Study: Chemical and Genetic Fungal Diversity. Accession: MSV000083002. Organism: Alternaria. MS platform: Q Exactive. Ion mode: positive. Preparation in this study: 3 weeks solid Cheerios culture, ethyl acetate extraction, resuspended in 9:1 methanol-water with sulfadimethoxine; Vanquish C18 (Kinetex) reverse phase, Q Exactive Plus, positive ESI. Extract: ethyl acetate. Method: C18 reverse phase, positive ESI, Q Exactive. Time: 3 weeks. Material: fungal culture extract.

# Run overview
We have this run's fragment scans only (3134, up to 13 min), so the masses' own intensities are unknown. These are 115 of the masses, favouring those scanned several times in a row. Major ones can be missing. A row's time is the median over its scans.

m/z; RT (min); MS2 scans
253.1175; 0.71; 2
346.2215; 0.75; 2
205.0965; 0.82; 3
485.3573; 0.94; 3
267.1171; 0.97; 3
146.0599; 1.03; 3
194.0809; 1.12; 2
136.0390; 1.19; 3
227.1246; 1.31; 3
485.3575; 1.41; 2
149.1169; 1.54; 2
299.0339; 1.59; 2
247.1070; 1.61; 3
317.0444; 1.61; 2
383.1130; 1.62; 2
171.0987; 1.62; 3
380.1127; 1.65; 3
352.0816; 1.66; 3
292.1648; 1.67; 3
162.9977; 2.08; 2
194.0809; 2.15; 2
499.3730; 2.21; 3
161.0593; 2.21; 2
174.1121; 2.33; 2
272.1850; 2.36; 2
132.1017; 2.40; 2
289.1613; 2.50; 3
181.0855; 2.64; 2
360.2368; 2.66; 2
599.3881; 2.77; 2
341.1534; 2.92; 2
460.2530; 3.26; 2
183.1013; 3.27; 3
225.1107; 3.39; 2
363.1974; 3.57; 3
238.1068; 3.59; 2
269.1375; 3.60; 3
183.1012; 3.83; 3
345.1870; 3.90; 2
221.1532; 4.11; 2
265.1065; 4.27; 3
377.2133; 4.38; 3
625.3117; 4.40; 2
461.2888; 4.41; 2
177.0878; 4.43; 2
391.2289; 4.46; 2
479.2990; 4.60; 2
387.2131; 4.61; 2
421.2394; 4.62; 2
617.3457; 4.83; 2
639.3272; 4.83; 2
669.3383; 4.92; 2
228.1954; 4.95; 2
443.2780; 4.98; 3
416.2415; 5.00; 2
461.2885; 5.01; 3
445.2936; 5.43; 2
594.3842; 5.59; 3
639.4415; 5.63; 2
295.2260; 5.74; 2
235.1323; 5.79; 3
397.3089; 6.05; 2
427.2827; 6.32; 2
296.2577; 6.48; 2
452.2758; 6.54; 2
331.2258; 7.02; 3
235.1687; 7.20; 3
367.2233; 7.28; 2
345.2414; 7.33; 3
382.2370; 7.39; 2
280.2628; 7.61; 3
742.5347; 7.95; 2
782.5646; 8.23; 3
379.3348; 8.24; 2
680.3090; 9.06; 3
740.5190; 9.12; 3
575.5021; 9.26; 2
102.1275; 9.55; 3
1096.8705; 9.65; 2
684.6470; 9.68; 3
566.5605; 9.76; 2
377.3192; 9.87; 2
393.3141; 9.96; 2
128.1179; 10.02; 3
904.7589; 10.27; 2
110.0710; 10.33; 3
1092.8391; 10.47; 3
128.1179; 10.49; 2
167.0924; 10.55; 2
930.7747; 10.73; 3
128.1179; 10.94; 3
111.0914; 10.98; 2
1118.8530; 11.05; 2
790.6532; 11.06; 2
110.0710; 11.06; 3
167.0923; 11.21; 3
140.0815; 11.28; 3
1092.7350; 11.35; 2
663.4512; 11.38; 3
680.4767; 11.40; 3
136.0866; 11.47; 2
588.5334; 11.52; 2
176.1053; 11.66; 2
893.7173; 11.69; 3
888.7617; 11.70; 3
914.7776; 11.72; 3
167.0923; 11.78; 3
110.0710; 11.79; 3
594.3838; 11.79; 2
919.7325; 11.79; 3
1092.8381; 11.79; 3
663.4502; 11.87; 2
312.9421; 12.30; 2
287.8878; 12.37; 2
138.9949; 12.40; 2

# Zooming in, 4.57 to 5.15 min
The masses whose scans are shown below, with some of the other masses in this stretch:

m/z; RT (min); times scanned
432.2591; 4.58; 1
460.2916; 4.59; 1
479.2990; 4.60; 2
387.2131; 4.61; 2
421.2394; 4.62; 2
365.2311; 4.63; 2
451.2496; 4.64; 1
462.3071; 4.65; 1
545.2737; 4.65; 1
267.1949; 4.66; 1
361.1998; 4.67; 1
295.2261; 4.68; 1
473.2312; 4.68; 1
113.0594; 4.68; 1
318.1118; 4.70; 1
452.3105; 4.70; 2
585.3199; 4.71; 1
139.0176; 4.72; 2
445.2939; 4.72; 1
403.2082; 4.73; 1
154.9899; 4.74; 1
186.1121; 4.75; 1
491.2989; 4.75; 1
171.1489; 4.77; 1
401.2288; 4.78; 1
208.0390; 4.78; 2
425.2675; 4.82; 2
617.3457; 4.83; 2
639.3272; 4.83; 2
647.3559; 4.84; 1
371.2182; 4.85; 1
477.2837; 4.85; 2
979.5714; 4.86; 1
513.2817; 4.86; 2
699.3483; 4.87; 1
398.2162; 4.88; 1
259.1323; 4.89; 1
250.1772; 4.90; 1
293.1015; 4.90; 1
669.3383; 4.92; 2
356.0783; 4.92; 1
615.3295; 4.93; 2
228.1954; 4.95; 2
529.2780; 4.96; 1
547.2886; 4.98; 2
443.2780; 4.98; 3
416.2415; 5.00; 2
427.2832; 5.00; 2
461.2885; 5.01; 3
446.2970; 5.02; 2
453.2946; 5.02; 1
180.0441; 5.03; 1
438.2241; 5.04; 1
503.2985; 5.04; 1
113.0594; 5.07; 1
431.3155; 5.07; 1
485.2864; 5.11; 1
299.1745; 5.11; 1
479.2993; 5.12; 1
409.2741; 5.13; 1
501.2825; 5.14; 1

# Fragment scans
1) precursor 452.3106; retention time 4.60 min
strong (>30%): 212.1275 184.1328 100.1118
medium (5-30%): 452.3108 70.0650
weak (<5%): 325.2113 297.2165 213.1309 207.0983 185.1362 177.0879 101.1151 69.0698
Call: Likely formula C24H41N3O5 ([M+H]+, ion C24H42N3O5+). (p = 0.81).
Fragment ions: 452.3108 = C24H42N3O5+ precursor; 212.1275 = C11H18NO3+; 184.1328 = C10H18NO2+; 100.1118 = C6H14N+; 70.0650 = C4H8N+

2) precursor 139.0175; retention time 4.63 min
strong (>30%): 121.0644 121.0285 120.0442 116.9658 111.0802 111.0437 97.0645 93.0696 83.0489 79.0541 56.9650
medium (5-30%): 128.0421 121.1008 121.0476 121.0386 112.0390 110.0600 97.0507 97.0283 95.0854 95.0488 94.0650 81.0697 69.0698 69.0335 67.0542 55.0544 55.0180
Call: Likely calcium adduct ion: CaC4H7N2O+. This scan alone may not settle the call. (p = 0.77)

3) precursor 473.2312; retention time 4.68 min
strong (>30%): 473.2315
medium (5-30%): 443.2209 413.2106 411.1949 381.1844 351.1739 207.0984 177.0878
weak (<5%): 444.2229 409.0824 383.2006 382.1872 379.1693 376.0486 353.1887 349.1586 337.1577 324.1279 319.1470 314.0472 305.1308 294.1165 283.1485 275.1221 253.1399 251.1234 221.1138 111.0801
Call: Best ion formula, uncertain: C17H34N6NaO8+. (p = 0.67).
Fragment ions: 473.2315 = C17H34N6NaO8+ precursor; 443.2209 = C16H32N6NaO7+ loss of CH2O; 413.2106 = C15H30N6NaO6+ loss of C2H4O2; 411.1949 = C15H28N6NaO6+ loss of C2H6O2; 383.2006 = C14H28N6NaO5+ loss of C3H6O3; 381.1844 = C14H26N6NaO5+ loss of C3H8O3; 353.1887 = C13H26N6NaO4+; 324.1279 = C11H19N5NaO5+; 319.1470 = C11H24N2NaO7+; 305.1308 = C10H22N2NaO7+; 294.1165 = C10H17N5NaO4+; 275.1221 = C9H17N5O5+•; 251.1234 = C9H19N2O6+; 111.0801 = C7H11O+

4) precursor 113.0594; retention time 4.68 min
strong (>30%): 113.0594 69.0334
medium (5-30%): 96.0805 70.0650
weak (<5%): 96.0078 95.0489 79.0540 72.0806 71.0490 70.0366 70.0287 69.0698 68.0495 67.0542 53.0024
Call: By mass alone: 79.0540 C6H7+, 70.0287 C3H4NO+, 69.0698 C5H9+, 69.0334 C4H5O+, 68.0495 C4H6N+.

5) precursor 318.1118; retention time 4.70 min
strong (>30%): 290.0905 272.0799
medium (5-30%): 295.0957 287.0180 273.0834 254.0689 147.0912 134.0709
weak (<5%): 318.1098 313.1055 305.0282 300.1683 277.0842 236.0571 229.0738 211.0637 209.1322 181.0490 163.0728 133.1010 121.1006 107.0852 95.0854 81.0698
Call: By mass alone: 147.0912 C9H11N2+, 134.0709 C7H8N3+.

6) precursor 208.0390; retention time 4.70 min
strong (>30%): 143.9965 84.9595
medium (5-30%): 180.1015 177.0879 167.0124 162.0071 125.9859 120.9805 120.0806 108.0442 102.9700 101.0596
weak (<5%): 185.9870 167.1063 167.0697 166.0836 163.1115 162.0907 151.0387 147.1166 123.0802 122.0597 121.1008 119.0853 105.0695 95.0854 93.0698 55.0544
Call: By mass alone: 101.0596 C5H9O2+.

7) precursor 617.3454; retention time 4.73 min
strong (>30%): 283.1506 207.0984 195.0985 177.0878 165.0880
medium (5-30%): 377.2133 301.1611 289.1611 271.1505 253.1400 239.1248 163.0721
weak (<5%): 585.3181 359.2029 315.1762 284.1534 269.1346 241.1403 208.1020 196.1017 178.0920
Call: Best ion formula, uncertain: C23H45N12O8+. (p = 0.60).
Structure candidates for C23H44N12O8 [M+H]+, most likely first: COCN(COC)c1nc(NCNc2nc(N(COC)COC)nc(N(COC)COC)n2)nc(N(COC)COC)n1, p=21%; not listed, p=79%
Fragment ions: 377.2133 = C14H29N6O6+; 301.1611 = C11H21N6O4+; 289.1611 = C10H21N6O4+; 283.1506 = C11H19N6O3+; 271.1505 = C10H19N6O3+; 253.1400 = C10H17N6O2+; 239.1248 = C9H15N6O2+; 207.0984 = C8H11N6O+; 195.0985 = C7H11N6O+; 177.0878 = C7H9N6+; 165.0880 = C6H9N6+; 163.0721 = C6H7N6+

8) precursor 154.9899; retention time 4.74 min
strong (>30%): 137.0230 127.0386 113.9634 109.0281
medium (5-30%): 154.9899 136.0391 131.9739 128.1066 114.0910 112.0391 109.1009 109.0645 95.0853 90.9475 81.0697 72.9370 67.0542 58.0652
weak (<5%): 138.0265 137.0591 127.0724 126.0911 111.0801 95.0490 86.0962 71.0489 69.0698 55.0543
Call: Likely iron adduct ion: FeC4H7N2O+. This scan alone may not settle the call. (p = 0.91)

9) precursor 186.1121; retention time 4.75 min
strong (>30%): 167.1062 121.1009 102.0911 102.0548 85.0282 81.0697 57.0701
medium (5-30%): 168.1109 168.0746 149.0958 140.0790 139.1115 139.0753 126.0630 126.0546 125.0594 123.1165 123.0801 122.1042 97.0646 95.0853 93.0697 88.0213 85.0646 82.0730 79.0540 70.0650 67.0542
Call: Likely formula C9H15NO3 ([M+H]+, ion C9H16NO3+). (p = 0.82).
Structure candidates for C9H15NO3 [M+H]+, most likely first: CC(=O)CC(=O)NC(=O)CC(C)C (in silico), p=7%; 2-methyl-N-(3-oxobutanoyl)butanamide, CCC(C)C(=O)NC(=O)CC(C)=O, p=6%; N-(3-oxobutanoyl)pentanamide, CCCCC(=O)NC(=O)CC(C)=O, p=4%; not listed, p=83%
Fragment ions: 139.0753 = C8H11O2+ loss of CH5NO; 126.0546 = C6H8NO2+ loss of C3H8O; 125.0594 = C7H9O2+ loss of C2H7NO; 123.0801 = C8H11O+ loss of CH5NO2; 102.0911 = C5H12NO+ loss of C4H4O2; 102.0548 = C4H8NO2+ loss of C5H8O; 97.0646 = C6H9O+ loss of C3H7NO2; 95.0853 = C7H11+ loss of C2H5NO3; 93.0697 = C7H9+ loss of C2H7NO3; 85.0646 = C5H9O+; 85.0282 = C4H5O2+; 81.0697 = C6H9+; 79.0540 = C6H7+; 70.0650 = C4H8N+; 67.0542 = C5H7+; 57.0701 = C4H9+

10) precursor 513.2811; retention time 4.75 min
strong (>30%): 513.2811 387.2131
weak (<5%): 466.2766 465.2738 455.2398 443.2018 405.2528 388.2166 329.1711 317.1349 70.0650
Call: Likely formula C28H42O7 ([M+Na]+, ion C28H42NaO7+). (p = 0.78).
Fragment ions: 513.2811 = C28H42NaO7+ precursor; 387.2131 = C21H32NaO5+; 317.1349 = C16H22NaO5+

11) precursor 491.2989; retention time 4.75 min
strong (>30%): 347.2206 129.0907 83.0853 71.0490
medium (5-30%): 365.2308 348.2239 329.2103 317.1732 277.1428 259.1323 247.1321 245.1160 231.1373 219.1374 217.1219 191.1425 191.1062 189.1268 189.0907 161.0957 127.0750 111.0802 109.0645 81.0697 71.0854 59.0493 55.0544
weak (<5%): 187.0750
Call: Best ion formula, uncertain: C28H43O7+. (p = 0.81).
Fragment ions: 365.2308 = C21H33O5+; 347.2206 = C21H31O4+; 329.2103 = C21H29O3+; 317.1732 = C19H25O4+; 277.1428 = C16H21O4+; 259.1323 = C16H19O3+; 247.1321 = C15H19O3+; 245.1160 = C15H17O3+; 231.1373 = C15H19O2+; 219.1374 = C14H19O2+; 217.1219 = C14H17O2+; 191.1425 = C13H19O+; 191.1062 = C12H15O2+; 189.1268 = C13H17O+; 189.0907 = C12H13O2+; 187.0750 = C12H11O2+; 161.0957 = C11H13O+; 129.0907 = C7H13O2+; 127.0750 = C7H11O2+; 111.0802 = C7H11O+; 109.0645 = C7H9O+; 83.0853 = C6H11+; 81.0697 = C6H9+; 71.0854 = C5H11+; 71.0490 = C4H7O+; 59.0493 = C3H7O+; 55.0544 = C4H7+

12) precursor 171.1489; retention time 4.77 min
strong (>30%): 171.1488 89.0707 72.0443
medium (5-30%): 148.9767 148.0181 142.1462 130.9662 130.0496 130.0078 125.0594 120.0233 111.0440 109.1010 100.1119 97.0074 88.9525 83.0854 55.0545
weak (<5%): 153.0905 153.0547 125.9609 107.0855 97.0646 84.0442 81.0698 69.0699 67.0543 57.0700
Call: Likely formula C9H18N2O ([M+H]+, ion C9H19N2O+). (p = 0.86).
Fragment ions: 171.1488 = C9H19N2O+ precursor; 109.1010 = C8H13+ loss of CH6N2O; 107.0855 = C8H11+; 100.1119 = C6H14N+ loss of C3H5NO; 97.0646 = C6H9O+ loss of C3H10N2; 89.0707 = C3H9N2O+ loss of C6H10; 84.0442 = C4H6NO+ loss of C5H13N; 83.0854 = C6H11+ loss of C3H8N2O; 81.0698 = C6H9+ loss of C3H10N2O; 72.0443 = C3H6NO+ loss of C6H13N; 69.0699 = C5H9+; 67.0543 = C5H7+; 57.0700 = C4H9+; 55.0545 = C4H7+

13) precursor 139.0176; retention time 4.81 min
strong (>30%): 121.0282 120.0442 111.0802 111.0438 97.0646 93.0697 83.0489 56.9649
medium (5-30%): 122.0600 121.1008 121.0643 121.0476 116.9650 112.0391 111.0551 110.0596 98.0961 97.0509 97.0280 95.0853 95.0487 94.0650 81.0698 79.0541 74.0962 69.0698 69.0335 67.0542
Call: No confident match or formula.

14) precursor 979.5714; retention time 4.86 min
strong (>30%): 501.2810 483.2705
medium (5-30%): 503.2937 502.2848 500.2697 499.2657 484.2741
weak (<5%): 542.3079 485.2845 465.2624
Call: Likely formula C27H42O7 ([2M+Na]+, ion C54H84NaO14+). Another ion of the same compound would help confirm this. (p = 0.92).
Fragment ions: 503.2937 = C36H39O2+; 501.2810 = C27H42NaO7+; 499.2657 = C27H40NaO7+; 485.2845 = C27H42NaO6+; 483.2705 = C27H40NaO6+

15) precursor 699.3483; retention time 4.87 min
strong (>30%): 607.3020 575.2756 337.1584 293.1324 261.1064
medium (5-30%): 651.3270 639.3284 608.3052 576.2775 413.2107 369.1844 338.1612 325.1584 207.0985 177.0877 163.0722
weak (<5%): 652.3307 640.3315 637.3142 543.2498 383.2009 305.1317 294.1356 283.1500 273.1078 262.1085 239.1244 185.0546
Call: Neutral losses: C2H4O2 to 639.3284.

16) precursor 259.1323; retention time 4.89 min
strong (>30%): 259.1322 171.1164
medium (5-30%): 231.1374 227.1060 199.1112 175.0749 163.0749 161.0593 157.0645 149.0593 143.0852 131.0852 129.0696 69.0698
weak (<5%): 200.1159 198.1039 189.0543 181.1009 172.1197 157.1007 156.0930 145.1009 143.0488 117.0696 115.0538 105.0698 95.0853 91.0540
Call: Composition C16H19O3+; not identified further. (p = 1.00).
Fragment ions: 259.1322 = C16H19O3+ precursor; 231.1374 = C15H19O2+ loss of CO; 227.1060 = C15H15O2+ loss of CH4O; 199.1112 = C14H15O+ loss of C2H4O2; 189.0543 = C11H9O3+ loss of C5H10; 181.1009 = C14H13+ loss of C2H6O3; 175.0749 = C11H11O2+ loss of C5H8O; 171.1164 = C13H15+ loss of C3H4O3; 163.0749 = C10H11O2+ loss of C6H8O; 161.0593 = C10H9O2+ loss of C6H10O; 157.1007 = C12H13+; 157.0645 = C11H9O+; 149.0593 = C9H9O2+; 145.1009 = C11H13+; 143.0852 = C11H11+; 143.0488 = C10H7O+; 131.0852 = C10H11+; 129.0696 = C10H9+; 117.0696 = C9H9+; 115.0538 = C9H7+; 105.0698 = C8H9+; 95.0853 = C7H11+; 91.0540 = C7H7+; 69.0698 = C5H9+

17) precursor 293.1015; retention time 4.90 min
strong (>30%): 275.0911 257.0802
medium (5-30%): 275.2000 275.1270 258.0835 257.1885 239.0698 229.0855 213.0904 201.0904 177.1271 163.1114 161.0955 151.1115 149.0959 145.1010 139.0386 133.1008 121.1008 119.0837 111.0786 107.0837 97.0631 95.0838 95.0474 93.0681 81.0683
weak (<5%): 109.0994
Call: Likely Altenuene, COc1cc(O)c2c(c1)C1=CC(O)C(O)CC1(C)OC2=O or a close isomer (C15H16O6, [M+H]+). (p = 0.70).
Structure candidates for C15H16O6 [M+H]+, most likely first: Altenuene, COc1cc(O)c2c(c1)C1=CC(O)C(O)CC1(C)OC2=O, p=48%; not listed, p=52%
Fragment ions: 275.0911 = C15H15O5+ loss of H2O; 257.0802 = C15H13O4+ loss of 2 H2O; 239.0698 = C15H11O3+ loss of 3 H2O; 229.0855 = C14H13O3+ loss of CH2O2 + H2O; 213.0904 = C14H13O2+ loss of CH4O4; 201.0904 = C13H13O2+ loss of C2H4O4; 177.1271 = C12H17O+; 163.1114 = C11H15O+; 161.0955 = C11H13O+; 149.0959 = C10H13O+; 145.1010 = C11H13+; 139.0386 = C7H7O3+; 133.1008 = C10H13+; 121.1008 = C9H13+

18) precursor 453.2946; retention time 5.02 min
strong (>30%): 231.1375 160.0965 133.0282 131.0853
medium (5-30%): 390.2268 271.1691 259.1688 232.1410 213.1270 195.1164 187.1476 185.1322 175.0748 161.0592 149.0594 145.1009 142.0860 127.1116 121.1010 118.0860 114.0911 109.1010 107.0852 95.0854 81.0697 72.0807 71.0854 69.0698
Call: Likely formula C24H37NO6 ([M+NH4]+, ion C24H41N2O6+). (p = 0.98).
Fragment ions: 390.2268 = C22H32NO5+; 259.1688 = C17H23O2+; 231.1375 = C15H19O2+; 213.1270 = C15H17O+; 195.1164 = C15H15+; 187.1476 = C14H19+; 185.1322 = C14H17+; 175.0748 = C11H11O2+; 161.0592 = C10H9O2+; 160.0965 = C7H14NO3+; 149.0594 = C9H9O2+; 145.1009 = C11H13+; 142.0860 = C7H12NO2+; 133.0282 = C8H5O2+; 131.0853 = C10H11+; 127.1116 = C8H15O+; 121.1010 = C9H13+; 118.0860 = C5H12NO2+; 114.0911 = C6H12NO+; 109.1010 = C8H13+; 107.0852 = C8H11+; 95.0854 = C7H11+; 81.0697 = C6H9+; 72.0807 = C4H10N+; 71.0854 = C5H11+; 69.0698 = C5H9+

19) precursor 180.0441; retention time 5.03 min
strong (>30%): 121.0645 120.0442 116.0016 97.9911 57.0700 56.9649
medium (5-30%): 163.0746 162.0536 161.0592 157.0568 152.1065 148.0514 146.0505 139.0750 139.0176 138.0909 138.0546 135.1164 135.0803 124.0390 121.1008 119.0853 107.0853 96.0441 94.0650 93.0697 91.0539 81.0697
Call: By mass alone: 57.0700 C4H9+.

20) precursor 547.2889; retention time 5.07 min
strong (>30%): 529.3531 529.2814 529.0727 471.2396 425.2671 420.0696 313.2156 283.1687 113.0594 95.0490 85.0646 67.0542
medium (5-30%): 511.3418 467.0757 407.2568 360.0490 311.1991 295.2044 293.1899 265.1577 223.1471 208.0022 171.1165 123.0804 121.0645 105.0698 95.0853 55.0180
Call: Likely formula C30H42O9 ([M+H]+, ion C30H43O9+). (p = 0.76).
Fragment ions: 425.2671 = C27H37O4+; 407.2568 = C27H35O3+; 313.2156 = C21H29O2+; 311.1991 = C21H27O2+; 295.2044 = C21H27O+; 293.1899 = C21H25O+; 283.1687 = C19H23O2+; 265.1577 = C19H21O+; 223.1471 = C17H19+; 171.1165 = C13H15+; 123.0804 = C8H11O+; 121.0645 = C8H9O+; 113.0594 = C6H9O2+; 105.0698 = C8H9+; 95.0853 = C7H11+; 95.0490 = C6H7O+; 85.0646 = C5H9O+; 67.0542 = C5H7+; 55.0180 = C3H3O+

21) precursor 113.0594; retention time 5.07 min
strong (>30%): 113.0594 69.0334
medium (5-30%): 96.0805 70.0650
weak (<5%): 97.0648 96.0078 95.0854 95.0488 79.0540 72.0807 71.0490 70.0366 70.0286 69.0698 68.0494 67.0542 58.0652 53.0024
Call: By mass alone: 79.0540 C6H7+, 70.0286 C3H4NO+, 69.0334 C4H5O+, 68.0494 C4H6N+, 67.0542 C5H7+.

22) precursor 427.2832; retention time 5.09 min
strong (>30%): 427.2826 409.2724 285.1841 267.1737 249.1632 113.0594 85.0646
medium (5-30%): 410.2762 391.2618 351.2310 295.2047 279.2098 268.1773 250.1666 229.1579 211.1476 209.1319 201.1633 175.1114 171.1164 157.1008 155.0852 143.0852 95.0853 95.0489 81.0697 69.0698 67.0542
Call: Composition C27H39O4+; not identified further. This scan alone may not settle the call. (p = 0.98).
Fragment ions: 427.2826 = C27H39O4+ precursor; 409.2724 = C27H37O3+ loss of H2O; 391.2618 = C27H35O2+ loss of 2 H2O; 351.2310 = C24H31O2+ loss of C3H8O2; 295.2047 = C21H27O+; 285.1841 = C19H25O2+; 279.2098 = C21H27+; 267.1737 = C19H23O+; 249.1632 = C19H21+; 229.1579 = C16H21O+; 211.1476 = C16H19+; 209.1319 = C16H17+; 201.1633 = C15H21+; 175.1114 = C12H15O+; 171.1164 = C13H15+; 157.1008 = C12H13+; 155.0852 = C12H11+; 143.0852 = C11H11+; 113.0594 = C6H9O2+; 95.0853 = C7H11+; 95.0489 = C6H7O+; 85.0646 = C5H9O+; 81.0697 = C6H9+; 69.0698 = C5H9+; 67.0542 = C5H7+

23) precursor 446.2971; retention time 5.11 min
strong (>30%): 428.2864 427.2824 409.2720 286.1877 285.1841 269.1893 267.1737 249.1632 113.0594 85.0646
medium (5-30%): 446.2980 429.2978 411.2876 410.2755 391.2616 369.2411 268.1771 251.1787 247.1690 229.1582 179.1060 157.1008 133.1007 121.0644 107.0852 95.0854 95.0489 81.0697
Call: Likely formula C27H40O5 ([M+H]+, ion C27H41O5+). What was isolated is the M+1 isotope of that ion. (p = 0.80)

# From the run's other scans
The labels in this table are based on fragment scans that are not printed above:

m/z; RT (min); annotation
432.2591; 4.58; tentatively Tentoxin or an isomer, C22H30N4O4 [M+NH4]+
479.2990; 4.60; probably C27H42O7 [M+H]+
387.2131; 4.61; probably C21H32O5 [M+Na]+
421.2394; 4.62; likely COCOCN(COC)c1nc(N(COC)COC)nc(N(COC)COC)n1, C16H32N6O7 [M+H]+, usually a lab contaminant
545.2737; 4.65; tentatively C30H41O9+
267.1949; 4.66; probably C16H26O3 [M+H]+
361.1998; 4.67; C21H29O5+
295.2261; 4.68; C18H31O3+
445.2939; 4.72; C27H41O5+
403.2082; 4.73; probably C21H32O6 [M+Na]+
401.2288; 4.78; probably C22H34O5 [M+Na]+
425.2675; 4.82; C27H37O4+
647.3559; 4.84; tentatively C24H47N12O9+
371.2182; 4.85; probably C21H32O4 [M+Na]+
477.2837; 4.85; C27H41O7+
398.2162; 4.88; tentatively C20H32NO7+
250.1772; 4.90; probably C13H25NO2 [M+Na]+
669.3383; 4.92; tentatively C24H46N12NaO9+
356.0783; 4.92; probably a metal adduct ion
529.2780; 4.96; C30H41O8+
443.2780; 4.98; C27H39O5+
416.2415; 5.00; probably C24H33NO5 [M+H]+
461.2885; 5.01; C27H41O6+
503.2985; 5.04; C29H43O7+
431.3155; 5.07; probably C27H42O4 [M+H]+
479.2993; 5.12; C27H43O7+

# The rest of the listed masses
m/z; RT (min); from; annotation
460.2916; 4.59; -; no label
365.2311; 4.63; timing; probably [M+H]+ of the molecule that gives 387.2131 (C21H32O5)
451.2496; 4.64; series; probably a PEG-type polymer or detergent, one of a series with steps of C2H4O
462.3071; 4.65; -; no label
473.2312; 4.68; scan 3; tentatively C17H34N6NaO8+
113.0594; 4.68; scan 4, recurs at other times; no label (perhaps background, or a peak's tail)
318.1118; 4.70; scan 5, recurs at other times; no label (perhaps background, or a peak's tail)
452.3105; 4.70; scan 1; probably C24H41N3O5 [M+H]+
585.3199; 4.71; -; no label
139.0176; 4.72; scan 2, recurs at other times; probably a calcium adduct ion (perhaps background, or a peak's tail)
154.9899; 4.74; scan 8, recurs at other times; probably an iron adduct ion (perhaps background, or a peak's tail)
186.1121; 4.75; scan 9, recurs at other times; probably C9H15NO3 [M+H]+ (perhaps background, or a peak's tail)
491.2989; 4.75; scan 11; tentatively C28H43O7+
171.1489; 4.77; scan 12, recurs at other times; probably C9H18N2O [M+H]+ (perhaps background, or a peak's tail)
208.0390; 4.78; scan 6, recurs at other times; no label (perhaps background, or a peak's tail)
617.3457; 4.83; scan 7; tentatively C23H45N12O8+
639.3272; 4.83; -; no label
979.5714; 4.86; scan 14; probably C27H42O7 [2M+Na]+
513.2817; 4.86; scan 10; probably C28H42O7 [M+Na]+
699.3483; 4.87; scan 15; no label
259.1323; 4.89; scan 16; C16H19O3+
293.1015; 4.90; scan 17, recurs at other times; likely Altenuene or an isomer, C15H16O6 [M+H]+ (perhaps background, or a peak's tail)
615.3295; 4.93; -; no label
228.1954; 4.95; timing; probably [M+H]+ of the molecule that gives 250.1772 (C13H25NO2)
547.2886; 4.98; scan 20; probably C30H42O9 [M+H]+
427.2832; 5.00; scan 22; probably C27H39O4+
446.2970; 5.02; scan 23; perhaps an isotope peak of C27H41O5+
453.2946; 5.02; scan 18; probably C24H37NO6 [M+NH4]+
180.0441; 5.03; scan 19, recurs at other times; no label (perhaps background, or a peak's tail)
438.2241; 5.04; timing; probably [M+Na]+ of the molecule that gives 416.2415 (C24H33NO5)
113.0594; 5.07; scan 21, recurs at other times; no label (perhaps background, or a peak's tail)
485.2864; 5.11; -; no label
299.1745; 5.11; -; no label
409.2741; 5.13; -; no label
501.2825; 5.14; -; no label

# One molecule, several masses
- At 4.61 min, 2 masses probably come from one molecule, C21H32O5: 387.2131 [M+Na]+ and 365.2311 [M+H]+.
- At 4.90 min, 2 masses probably come from one molecule, C13H25NO2: 250.1772 [M+Na]+ and 228.1954 [M+H]+.
- At 5.00 min, 2 masses probably come from one molecule, C24H33NO5: 416.2415 [M+H]+ and 438.2241 [M+Na]+.